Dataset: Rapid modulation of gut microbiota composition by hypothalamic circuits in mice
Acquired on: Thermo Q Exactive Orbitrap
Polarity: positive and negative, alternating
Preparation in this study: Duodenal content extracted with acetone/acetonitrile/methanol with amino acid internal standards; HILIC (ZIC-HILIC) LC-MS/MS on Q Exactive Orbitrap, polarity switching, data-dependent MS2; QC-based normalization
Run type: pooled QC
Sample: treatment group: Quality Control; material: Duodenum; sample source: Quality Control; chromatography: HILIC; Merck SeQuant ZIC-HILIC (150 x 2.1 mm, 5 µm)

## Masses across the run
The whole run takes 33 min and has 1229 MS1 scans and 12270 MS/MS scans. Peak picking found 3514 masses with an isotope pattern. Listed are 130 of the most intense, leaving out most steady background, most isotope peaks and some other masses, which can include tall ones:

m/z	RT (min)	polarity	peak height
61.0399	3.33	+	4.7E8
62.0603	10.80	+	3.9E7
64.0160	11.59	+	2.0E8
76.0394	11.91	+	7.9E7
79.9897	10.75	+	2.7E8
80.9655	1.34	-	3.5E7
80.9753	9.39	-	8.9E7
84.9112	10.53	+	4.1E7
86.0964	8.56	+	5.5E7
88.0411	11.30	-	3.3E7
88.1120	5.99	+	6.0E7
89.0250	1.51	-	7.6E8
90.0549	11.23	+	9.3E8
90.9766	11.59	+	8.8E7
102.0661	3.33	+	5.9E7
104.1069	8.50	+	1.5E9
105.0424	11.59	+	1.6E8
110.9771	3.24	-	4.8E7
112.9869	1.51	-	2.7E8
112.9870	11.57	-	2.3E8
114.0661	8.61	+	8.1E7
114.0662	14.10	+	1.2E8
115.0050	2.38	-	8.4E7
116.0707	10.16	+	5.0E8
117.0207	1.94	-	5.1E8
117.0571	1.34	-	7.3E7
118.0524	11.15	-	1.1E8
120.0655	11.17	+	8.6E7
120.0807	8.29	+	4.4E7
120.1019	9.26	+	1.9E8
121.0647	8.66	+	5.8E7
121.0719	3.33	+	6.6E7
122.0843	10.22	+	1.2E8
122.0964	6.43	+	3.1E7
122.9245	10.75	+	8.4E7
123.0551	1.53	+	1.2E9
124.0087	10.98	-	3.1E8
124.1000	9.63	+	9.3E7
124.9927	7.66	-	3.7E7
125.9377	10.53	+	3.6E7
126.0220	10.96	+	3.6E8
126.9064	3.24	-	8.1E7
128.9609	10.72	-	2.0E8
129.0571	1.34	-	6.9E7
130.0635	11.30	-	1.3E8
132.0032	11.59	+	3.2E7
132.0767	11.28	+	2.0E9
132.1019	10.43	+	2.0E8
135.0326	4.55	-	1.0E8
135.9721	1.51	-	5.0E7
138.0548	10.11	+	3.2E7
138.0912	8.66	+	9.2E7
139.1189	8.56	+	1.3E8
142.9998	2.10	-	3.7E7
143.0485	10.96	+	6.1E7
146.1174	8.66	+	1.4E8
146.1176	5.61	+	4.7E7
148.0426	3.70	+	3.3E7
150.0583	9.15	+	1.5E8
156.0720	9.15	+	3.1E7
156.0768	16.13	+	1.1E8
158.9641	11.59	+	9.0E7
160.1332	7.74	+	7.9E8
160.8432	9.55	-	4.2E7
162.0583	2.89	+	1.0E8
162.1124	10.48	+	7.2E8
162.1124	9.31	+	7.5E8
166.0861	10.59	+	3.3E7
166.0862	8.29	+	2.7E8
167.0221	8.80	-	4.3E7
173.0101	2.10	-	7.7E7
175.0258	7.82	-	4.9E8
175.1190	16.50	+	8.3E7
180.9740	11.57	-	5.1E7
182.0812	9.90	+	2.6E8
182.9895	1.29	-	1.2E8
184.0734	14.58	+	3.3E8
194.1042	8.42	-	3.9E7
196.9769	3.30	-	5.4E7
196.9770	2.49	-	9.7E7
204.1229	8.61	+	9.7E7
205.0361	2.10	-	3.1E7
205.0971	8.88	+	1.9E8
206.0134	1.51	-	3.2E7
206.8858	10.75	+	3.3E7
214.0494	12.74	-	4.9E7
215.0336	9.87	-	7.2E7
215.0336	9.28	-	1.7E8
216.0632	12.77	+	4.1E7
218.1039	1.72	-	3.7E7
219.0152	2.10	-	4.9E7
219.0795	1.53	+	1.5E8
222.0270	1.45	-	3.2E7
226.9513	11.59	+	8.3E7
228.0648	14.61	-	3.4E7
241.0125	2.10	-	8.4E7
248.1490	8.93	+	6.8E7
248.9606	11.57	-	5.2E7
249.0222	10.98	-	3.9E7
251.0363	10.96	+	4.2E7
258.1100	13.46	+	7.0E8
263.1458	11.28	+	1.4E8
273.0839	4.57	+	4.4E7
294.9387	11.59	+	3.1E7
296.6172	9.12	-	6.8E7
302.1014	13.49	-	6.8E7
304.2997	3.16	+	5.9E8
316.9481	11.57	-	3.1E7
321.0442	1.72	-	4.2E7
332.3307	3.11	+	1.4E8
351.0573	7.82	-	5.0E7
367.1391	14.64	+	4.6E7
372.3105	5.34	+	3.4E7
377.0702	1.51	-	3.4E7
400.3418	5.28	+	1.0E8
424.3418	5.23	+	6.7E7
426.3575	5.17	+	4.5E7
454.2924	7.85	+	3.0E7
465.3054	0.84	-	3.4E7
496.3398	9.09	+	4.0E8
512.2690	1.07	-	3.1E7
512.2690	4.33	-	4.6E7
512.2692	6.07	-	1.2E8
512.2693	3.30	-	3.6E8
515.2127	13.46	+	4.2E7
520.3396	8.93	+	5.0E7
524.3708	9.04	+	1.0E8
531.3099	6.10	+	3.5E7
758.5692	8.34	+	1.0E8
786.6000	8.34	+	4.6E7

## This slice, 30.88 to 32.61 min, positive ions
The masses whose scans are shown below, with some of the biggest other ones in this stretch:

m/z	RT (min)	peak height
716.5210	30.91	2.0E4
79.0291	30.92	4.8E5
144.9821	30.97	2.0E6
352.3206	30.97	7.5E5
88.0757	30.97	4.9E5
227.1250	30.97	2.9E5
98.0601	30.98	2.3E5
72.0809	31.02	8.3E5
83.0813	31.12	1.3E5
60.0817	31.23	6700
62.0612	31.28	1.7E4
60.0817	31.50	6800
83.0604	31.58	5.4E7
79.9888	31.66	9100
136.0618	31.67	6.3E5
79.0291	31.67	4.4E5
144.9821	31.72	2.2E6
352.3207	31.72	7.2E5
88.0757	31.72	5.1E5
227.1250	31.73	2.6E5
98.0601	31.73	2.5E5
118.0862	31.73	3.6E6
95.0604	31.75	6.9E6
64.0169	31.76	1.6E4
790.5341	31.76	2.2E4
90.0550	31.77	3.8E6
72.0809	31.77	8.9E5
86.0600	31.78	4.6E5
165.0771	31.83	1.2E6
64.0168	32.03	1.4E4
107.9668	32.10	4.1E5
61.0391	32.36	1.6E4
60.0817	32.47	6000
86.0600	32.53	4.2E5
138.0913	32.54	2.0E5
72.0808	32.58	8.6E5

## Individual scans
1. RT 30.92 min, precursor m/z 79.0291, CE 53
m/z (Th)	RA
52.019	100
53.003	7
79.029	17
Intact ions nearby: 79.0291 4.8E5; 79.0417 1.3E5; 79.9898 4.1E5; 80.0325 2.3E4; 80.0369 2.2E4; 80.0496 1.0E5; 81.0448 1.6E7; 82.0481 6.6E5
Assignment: Ion C4H3N2+, likely [M+H]+ of C4H2N2; structure open. Confidence 0.84.
Assigned peaks: 79.029 = C4H3N2+ (precursor); 52.019 = C3H2N+ loss of HCN

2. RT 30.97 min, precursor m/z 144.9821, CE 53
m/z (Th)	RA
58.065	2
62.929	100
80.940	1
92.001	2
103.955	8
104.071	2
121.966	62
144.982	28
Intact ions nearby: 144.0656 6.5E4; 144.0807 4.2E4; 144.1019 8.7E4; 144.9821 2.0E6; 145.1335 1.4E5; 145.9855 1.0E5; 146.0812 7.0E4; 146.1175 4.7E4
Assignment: Likely inorganic or metal-containing ion. Confidence 0.80.

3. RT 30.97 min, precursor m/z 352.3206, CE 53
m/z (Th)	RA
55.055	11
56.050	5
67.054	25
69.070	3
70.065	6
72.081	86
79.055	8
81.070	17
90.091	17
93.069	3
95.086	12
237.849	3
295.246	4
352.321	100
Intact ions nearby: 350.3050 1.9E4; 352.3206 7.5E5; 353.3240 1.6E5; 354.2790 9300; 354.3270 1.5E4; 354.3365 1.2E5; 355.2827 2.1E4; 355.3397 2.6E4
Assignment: Tentatively 2-(dimethylamino)ethyl (9Z,12Z)-octadeca-9,12-dienoate, CCCCCC=CCC=CCCCCCCCC(=O)OCCN(C)C or a related isomer (C22H41NO2, [M+H]+). Confidence 0.55. Likely class: Fatty Acyls.
Assigned peaks: 352.321 = C22H42NO2+ (precursor); 95.086 = C7H11+; 90.091 = C4H12NO+; 81.070 = C6H9+; 79.055 = C6H7+; 72.081 = C4H10N+; 70.065 = C4H8N+; 69.070 = C5H9+; 67.054 = C5H7+; 56.050 = C3H6N+; 55.055 = C4H7+

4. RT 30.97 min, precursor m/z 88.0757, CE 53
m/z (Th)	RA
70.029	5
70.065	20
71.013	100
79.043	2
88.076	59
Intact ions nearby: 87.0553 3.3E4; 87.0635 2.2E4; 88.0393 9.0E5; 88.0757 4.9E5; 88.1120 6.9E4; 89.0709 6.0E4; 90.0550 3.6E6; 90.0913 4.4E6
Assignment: Composition C4H10NO+; not identified further. This scan alone may not settle the call. Some main peaks are unassigned, so the spectrum may be mixed. The spectrum may be mixed.

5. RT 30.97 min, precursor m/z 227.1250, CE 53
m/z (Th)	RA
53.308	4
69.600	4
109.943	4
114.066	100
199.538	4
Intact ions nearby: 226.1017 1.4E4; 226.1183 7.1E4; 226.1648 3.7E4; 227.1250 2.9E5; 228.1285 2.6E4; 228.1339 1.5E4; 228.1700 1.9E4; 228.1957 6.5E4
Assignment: Composition C8H15N6O2+; not identified further. This scan alone may not settle the call. Confidence 0.96.
Assigned peaks: 114.066 = C4H8N3O+ loss of C4H7N3O

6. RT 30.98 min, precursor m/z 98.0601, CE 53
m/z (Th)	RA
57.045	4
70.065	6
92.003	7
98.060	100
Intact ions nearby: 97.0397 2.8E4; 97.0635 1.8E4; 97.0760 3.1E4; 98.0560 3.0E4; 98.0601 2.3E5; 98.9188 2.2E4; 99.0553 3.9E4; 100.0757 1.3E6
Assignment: Tentative composition C5H8NO+.

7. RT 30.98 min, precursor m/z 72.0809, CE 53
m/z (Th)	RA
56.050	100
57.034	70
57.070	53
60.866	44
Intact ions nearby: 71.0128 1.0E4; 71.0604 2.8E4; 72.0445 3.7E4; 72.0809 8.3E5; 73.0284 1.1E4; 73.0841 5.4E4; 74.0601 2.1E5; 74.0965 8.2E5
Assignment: Ion C4H10N+, likely [M+H]+ of C4H9N; structure open.

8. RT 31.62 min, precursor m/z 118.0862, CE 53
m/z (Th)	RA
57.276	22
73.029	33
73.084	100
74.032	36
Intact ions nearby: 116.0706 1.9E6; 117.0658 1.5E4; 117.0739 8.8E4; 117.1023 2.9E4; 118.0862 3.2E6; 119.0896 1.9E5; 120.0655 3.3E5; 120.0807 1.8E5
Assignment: Tentative composition C5H12NO2+. Some main peaks are unassigned, so the spectrum may be mixed.

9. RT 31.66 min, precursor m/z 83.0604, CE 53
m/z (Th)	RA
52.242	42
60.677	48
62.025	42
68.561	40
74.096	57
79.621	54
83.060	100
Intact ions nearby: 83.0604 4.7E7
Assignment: Composition C4H7N2+; not identified further. This scan alone may not settle the call. Some main peaks are unassigned, so the spectrum may be mixed.

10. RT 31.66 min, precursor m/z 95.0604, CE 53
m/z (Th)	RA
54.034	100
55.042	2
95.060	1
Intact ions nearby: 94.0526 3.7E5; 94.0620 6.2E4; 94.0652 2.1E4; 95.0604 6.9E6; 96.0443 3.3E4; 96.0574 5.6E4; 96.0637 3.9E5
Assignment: Composition C5H7N2+; not identified further. Confidence 1.00.
Assigned peaks: 95.060 = C5H7N2+ (precursor); 54.034 = C3H4N+ loss of C2H3N

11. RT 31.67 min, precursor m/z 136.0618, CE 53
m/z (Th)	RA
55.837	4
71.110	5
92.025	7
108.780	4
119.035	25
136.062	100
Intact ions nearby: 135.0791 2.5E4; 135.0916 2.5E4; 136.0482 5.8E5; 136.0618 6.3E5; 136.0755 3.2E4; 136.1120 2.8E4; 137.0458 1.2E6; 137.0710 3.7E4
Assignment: Composition C5H6N5+; not identified further. Confidence 1.00. The spectrum may be mixed.
Assigned peaks: 136.062 = C5H6N5+ (precursor); 119.035 = C5H3N4+ loss of NH3; 92.025 = C4H2N3+ loss of CH4N2

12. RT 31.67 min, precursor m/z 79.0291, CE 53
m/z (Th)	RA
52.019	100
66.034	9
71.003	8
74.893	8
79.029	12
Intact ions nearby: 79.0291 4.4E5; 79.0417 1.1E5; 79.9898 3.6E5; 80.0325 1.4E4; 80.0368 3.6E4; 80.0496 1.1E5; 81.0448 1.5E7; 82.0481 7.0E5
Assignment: Ion C4H3N2+, likely [M+H]+ of C4H2N2; structure open. Confidence 0.74.
Chance of each structure for C4H2N2 [M+H]+: fumaronitrile, N#CC=CC#N, p=12%; none of these, p=88%
Assigned peaks: 79.029 = C4H3N2+ (precursor); 52.019 = C3H2N+ loss of HCN

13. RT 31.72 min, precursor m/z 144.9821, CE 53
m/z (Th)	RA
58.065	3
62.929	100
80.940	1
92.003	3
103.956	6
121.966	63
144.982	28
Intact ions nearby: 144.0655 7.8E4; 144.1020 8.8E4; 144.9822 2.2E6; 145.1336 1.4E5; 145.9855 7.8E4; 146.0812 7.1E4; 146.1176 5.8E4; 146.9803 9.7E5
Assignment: Likely inorganic or metal-containing ion. Confidence 0.80.

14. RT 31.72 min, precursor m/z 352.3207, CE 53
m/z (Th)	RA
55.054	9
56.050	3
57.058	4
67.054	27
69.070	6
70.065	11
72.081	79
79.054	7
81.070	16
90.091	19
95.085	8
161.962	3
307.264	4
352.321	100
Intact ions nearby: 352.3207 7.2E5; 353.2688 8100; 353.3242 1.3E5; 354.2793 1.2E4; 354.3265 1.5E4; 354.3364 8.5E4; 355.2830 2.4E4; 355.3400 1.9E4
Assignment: Tentatively 2-(dimethylamino)ethyl (9Z,12Z)-octadeca-9,12-dienoate, CCCCCC=CCC=CCCCCCCCC(=O)OCCN(C)C or a related isomer (C22H41NO2, [M+H]+). Confidence 0.56. Likely class: Fatty Acyls.
Assigned peaks: 352.321 = C22H42NO2+ (precursor); 307.264 = C20H35O2+ loss of C2H7N; 95.085 = C7H11+; 90.091 = C4H12NO+; 81.070 = C6H9+; 79.054 = C6H7+; 72.081 = C4H10N+; 70.065 = C4H8N+; 69.070 = C5H9+; 67.054 = C5H7+; 55.054 = C4H7+

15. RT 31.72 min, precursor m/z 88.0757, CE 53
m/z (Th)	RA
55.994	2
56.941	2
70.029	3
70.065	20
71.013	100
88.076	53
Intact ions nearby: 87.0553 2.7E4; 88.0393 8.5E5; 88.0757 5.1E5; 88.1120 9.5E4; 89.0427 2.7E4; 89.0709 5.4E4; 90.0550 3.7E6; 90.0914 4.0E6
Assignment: Composition C4H10NO+; not identified further. This scan alone may not settle the call. Some main peaks are unassigned, so the spectrum may be mixed. The spectrum may be mixed.

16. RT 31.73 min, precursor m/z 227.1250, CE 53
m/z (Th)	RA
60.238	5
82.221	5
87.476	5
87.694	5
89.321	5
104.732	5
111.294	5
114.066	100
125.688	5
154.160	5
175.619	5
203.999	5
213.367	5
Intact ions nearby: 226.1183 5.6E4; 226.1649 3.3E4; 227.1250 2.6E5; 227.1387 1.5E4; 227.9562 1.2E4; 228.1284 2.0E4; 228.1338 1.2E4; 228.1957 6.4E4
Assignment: Composition C8H15N6O2+; not identified further. This scan alone may not settle the call. Confidence 0.96.
Assigned peaks: 114.066 = C4H8N3O+ loss of C4H7N3O

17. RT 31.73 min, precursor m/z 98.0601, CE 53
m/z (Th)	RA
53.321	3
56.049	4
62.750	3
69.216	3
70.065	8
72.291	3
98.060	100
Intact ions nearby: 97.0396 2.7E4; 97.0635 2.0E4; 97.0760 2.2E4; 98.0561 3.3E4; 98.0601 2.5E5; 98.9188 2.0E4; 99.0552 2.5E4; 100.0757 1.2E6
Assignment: Tentative composition C5H8NO+. This scan alone may not settle the call.

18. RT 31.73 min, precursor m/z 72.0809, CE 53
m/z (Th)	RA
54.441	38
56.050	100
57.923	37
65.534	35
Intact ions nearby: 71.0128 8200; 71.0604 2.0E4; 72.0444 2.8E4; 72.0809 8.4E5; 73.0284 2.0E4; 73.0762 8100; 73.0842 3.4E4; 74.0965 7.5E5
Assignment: Composition C4H10N+; not identified further. This scan alone may not settle the call.

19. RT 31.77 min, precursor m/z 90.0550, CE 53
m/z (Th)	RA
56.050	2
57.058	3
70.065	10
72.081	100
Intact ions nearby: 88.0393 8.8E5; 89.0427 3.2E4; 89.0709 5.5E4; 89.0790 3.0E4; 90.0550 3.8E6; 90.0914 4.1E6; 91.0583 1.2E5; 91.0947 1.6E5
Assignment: Composition C3H8NO2+; not identified further. Some main peaks are unassigned, so the spectrum may be mixed. The spectrum may be mixed.

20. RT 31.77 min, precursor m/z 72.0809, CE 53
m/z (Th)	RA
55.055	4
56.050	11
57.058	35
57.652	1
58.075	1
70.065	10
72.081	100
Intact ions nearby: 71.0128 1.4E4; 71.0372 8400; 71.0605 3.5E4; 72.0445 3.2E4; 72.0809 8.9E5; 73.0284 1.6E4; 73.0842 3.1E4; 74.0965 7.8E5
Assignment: Composition C4H10N+; not identified further. Confidence 1.00.
Assigned peaks: 72.081 = C4H10N+ (precursor); 56.050 = C3H6N+ loss of CH4; 55.055 = C4H7+ loss of NH3

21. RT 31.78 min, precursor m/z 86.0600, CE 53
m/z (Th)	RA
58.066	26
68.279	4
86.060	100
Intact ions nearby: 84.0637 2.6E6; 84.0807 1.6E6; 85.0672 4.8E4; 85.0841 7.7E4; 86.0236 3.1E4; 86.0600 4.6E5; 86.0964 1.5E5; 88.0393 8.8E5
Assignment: Ion C4H8NO+, likely [M+H]+ of C4H7NO; structure open. This scan alone may not settle the call. Confidence 0.79.
Assigned peaks: 86.060 = C4H8NO+ (precursor); 58.066 = C3H8N+ loss of CO

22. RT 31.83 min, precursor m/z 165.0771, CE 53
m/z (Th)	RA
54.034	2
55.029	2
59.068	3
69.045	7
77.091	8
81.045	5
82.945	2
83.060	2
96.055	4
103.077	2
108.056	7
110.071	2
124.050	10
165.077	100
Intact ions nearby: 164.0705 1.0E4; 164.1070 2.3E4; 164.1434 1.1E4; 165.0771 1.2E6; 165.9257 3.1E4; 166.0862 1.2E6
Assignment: Tentative composition C7H9N4O+. Confidence 0.84. Likely class: Imidazopyrimidines.
Assigned peaks: 165.077 = C7H9N4O+ (precursor); 124.050 = C5H6N3O+ loss of C2H3N; 110.071 = C5H8N3+ loss of C2HNO; 108.056 = C5H6N3+ loss of C2H3NO; 96.055 = C4H6N3+ loss of C3H3NO; 83.060 = C4H7N2+ loss of C3H2N2O; 81.045 = C4H5N2+ loss of C3H4N2O; 69.045 = C3H5N2+ loss of C4H4N2O; 55.029 = C2H3N2+ loss of C5H6N2O; 54.034 = C3H4N+ loss of C4H5N3O

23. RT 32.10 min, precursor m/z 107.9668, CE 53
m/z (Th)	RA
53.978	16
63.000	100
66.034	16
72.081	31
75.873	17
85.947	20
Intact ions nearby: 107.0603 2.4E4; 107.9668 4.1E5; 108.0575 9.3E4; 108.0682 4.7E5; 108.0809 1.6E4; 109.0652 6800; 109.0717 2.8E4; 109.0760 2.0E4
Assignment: Formula: undetermined. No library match. The spectrum may be mixed.

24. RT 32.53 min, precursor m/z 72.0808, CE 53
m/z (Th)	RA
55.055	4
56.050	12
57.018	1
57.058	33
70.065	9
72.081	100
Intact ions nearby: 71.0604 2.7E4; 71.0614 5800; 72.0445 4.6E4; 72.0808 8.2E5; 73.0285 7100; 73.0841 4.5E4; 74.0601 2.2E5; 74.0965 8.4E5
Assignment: Composition C4H10N+; not identified further. Confidence 1.00.
Assigned peaks: 72.081 = C4H10N+ (precursor); 56.050 = C3H6N+ loss of CH4; 55.055 = C4H7+ loss of NH3

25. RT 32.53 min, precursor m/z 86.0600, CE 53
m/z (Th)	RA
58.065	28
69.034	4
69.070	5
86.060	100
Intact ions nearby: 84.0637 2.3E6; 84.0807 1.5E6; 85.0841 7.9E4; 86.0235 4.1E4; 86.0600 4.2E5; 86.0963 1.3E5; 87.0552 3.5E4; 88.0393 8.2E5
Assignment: Ion C4H8NO+, likely [M+H]+ of C4H7NO; structure open. Confidence 0.85.
Assigned peaks: 86.060 = C4H8NO+ (precursor); 69.034 = C4H5O+ loss of NH3; 58.065 = C3H8N+ loss of CO

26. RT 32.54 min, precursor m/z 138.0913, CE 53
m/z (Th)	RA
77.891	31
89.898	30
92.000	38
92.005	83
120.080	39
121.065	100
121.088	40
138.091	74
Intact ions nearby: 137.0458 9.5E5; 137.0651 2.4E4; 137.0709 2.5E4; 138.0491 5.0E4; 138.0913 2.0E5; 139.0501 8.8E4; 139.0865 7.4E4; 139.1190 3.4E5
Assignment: Ion C8H12NO+, likely [M+H]+ of C8H11NO; structure open.

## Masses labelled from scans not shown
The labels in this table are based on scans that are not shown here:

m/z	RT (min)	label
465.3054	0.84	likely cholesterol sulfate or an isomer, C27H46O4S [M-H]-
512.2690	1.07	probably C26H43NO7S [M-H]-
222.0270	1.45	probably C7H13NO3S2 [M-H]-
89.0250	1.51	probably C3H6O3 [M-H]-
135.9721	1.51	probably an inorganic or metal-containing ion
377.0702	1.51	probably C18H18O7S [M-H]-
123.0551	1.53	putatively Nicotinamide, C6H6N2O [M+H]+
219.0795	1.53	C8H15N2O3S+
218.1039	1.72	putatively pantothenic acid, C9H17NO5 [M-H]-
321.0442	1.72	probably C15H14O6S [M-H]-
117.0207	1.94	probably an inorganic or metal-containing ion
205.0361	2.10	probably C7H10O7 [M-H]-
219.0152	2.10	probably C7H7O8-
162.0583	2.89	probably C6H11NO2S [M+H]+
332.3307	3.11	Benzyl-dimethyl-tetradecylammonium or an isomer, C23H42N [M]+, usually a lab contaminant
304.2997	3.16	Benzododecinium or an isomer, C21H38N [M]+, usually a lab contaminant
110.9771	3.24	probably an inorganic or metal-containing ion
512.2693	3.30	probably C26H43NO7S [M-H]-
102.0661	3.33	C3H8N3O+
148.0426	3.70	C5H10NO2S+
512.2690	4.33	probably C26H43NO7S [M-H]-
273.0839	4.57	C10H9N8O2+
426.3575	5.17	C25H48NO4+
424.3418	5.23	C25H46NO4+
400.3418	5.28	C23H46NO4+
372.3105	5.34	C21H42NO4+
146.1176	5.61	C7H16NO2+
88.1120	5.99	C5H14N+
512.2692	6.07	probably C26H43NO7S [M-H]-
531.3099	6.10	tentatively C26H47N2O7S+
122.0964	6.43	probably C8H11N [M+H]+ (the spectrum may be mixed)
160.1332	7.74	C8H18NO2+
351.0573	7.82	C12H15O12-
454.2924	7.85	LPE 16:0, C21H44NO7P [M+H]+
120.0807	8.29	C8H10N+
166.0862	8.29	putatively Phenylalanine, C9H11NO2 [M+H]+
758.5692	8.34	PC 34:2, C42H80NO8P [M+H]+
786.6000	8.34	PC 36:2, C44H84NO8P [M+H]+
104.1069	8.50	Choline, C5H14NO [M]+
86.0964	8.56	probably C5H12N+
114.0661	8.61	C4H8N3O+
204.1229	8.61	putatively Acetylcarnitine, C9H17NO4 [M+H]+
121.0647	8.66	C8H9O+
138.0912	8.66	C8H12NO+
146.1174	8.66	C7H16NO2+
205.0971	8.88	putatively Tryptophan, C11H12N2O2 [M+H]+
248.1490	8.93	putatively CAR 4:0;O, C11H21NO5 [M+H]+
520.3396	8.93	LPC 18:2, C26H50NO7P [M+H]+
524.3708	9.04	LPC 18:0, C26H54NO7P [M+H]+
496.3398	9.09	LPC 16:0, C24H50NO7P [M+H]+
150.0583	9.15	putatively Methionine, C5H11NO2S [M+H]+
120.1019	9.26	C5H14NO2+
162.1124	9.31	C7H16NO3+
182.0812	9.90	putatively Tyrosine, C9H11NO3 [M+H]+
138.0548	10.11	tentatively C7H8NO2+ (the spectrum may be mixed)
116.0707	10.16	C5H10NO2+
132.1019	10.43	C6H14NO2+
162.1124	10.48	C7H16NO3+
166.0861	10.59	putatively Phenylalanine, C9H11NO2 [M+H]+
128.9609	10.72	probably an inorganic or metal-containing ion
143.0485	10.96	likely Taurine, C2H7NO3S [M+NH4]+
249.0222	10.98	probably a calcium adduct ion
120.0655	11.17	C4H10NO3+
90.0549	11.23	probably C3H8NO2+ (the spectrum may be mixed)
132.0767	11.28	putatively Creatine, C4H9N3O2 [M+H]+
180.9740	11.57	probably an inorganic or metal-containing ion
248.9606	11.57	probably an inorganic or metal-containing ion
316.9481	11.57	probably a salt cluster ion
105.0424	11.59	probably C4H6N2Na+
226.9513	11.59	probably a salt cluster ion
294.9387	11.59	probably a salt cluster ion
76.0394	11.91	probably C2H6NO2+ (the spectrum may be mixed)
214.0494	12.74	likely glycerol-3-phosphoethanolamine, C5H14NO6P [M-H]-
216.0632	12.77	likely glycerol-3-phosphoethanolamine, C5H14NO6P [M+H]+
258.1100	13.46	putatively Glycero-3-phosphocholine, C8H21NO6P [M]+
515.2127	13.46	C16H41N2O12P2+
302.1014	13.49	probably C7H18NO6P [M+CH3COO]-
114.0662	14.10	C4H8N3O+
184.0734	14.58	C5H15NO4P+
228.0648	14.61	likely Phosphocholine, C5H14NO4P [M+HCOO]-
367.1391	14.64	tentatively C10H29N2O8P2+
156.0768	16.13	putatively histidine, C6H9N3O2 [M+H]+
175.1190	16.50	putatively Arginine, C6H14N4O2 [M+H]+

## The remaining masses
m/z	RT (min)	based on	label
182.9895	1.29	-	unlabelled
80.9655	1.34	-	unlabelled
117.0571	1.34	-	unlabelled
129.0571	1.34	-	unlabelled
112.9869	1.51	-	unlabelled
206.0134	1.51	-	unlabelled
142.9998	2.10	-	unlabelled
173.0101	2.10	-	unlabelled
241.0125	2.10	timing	probably [M+Cl]- of the molecule that gives 205.0361 (C7H10O7)
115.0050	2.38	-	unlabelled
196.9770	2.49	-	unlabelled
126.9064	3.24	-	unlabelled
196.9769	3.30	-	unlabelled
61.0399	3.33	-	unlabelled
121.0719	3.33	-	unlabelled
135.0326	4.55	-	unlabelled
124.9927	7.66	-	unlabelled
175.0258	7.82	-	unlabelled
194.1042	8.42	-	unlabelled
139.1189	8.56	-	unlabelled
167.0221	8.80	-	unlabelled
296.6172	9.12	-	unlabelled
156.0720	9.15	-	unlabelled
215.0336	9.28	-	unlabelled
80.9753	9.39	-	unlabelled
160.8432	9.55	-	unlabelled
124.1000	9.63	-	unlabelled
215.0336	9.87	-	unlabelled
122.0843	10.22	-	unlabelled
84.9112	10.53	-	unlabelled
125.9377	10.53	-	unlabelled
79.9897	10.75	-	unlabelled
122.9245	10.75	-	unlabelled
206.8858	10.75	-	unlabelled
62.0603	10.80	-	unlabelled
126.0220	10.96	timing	probably [M+H]+ of the molecule that gives 143.0485 (likely Taurine)
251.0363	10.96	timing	probably [2M+H]+ of the molecule that gives 143.0485 (likely Taurine)
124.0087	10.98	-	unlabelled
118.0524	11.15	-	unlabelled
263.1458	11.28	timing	probably [2M+H]+ of the molecule that gives 132.0767 (putatively Creatine)
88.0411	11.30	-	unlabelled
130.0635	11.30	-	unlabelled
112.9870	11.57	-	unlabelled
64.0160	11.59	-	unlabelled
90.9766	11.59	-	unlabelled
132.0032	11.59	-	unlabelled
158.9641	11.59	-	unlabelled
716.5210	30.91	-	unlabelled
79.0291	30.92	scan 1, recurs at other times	probably C4H2N2 [M+H]+ (perhaps background, or a peak's tail)
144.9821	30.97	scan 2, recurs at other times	probably an inorganic or metal-containing ion (perhaps background, or a peak's tail)
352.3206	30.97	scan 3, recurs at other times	tentatively 2-(dimethylamino)ethyl (9Z,12Z)-octadeca-9,12-dienoate or an isomer, C22H41NO2 [M+H]+ (perhaps background, or a peak's tail)
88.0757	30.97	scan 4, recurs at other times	probably C4H10NO+ (the spectrum may be mixed) (perhaps background, or a peak's tail)
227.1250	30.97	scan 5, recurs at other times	probably C8H15N6O2+ (perhaps background, or a peak's tail)
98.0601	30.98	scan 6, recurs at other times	tentatively C5H8NO+ (perhaps background, or a peak's tail)
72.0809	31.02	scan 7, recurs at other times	probably C4H9N [M+H]+ (perhaps background, or a peak's tail)
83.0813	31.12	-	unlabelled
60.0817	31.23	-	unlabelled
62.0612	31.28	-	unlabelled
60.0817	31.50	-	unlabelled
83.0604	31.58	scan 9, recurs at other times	probably C4H7N2+ (the spectrum may be mixed) (perhaps background, or a peak's tail)
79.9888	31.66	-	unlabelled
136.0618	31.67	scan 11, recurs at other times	C5H6N5+ (the spectrum may be mixed) (perhaps background, or a peak's tail)
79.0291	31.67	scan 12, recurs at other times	probably C4H2N2 [M+H]+ (perhaps background, or a peak's tail)
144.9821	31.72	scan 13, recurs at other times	probably an inorganic or metal-containing ion (perhaps background, or a peak's tail)
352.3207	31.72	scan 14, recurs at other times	tentatively 2-(dimethylamino)ethyl (9Z,12Z)-octadeca-9,12-dienoate or an isomer, C22H41NO2 [M+H]+ (perhaps background, or a peak's tail)
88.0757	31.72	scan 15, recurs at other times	probably C4H10NO+ (the spectrum may be mixed) (perhaps background, or a peak's tail)
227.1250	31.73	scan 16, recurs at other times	probably C8H15N6O2+ (perhaps background, or a peak's tail)
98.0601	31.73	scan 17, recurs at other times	tentatively C5H8NO+ (perhaps background, or a peak's tail)
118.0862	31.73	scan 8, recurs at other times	tentatively C5H12NO2+ (the spectrum may be mixed) (perhaps background, or a peak's tail)
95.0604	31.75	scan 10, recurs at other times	C5H7N2+ (perhaps background, or a peak's tail)
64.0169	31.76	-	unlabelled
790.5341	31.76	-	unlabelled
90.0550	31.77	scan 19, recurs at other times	probably C3H8NO2+ (the spectrum may be mixed) (perhaps background, or a peak's tail)
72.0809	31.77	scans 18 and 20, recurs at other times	probably C4H10N+ (perhaps background, or a peak's tail)
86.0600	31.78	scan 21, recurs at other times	probably C4H7NO [M+H]+ (perhaps background, or a peak's tail)
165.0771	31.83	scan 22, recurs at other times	tentatively C7H9N4O+ (perhaps background, or a peak's tail)
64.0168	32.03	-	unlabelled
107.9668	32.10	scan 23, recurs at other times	unlabelled (perhaps background, or a peak's tail)
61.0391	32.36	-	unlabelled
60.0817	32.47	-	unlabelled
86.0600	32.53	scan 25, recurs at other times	probably C4H7NO [M+H]+ (perhaps background, or a peak's tail)
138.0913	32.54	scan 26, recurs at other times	probably C8H11NO [M+H]+ (perhaps background, or a peak's tail)
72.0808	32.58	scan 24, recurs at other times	C4H10N+ (perhaps background, or a peak's tail)

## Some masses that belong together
- At 2.10 min, 2 masses probably come from one molecule, C7H10O7: 205.0361 [M-H]- and 241.0125 [M+Cl]-.
- At 10.96 min, 3 masses probably come from one molecule, likely Taurine (C2H7NO3S): 143.0485 [M+NH4]+, 126.0220 [M+H]+ and 251.0363 [2M+H]+.
- At 11.28 min, 2 masses probably come from one molecule, putatively Creatine (C4H9N3O2): 132.0767 [M+H]+ and 263.1458 [2M+H]+.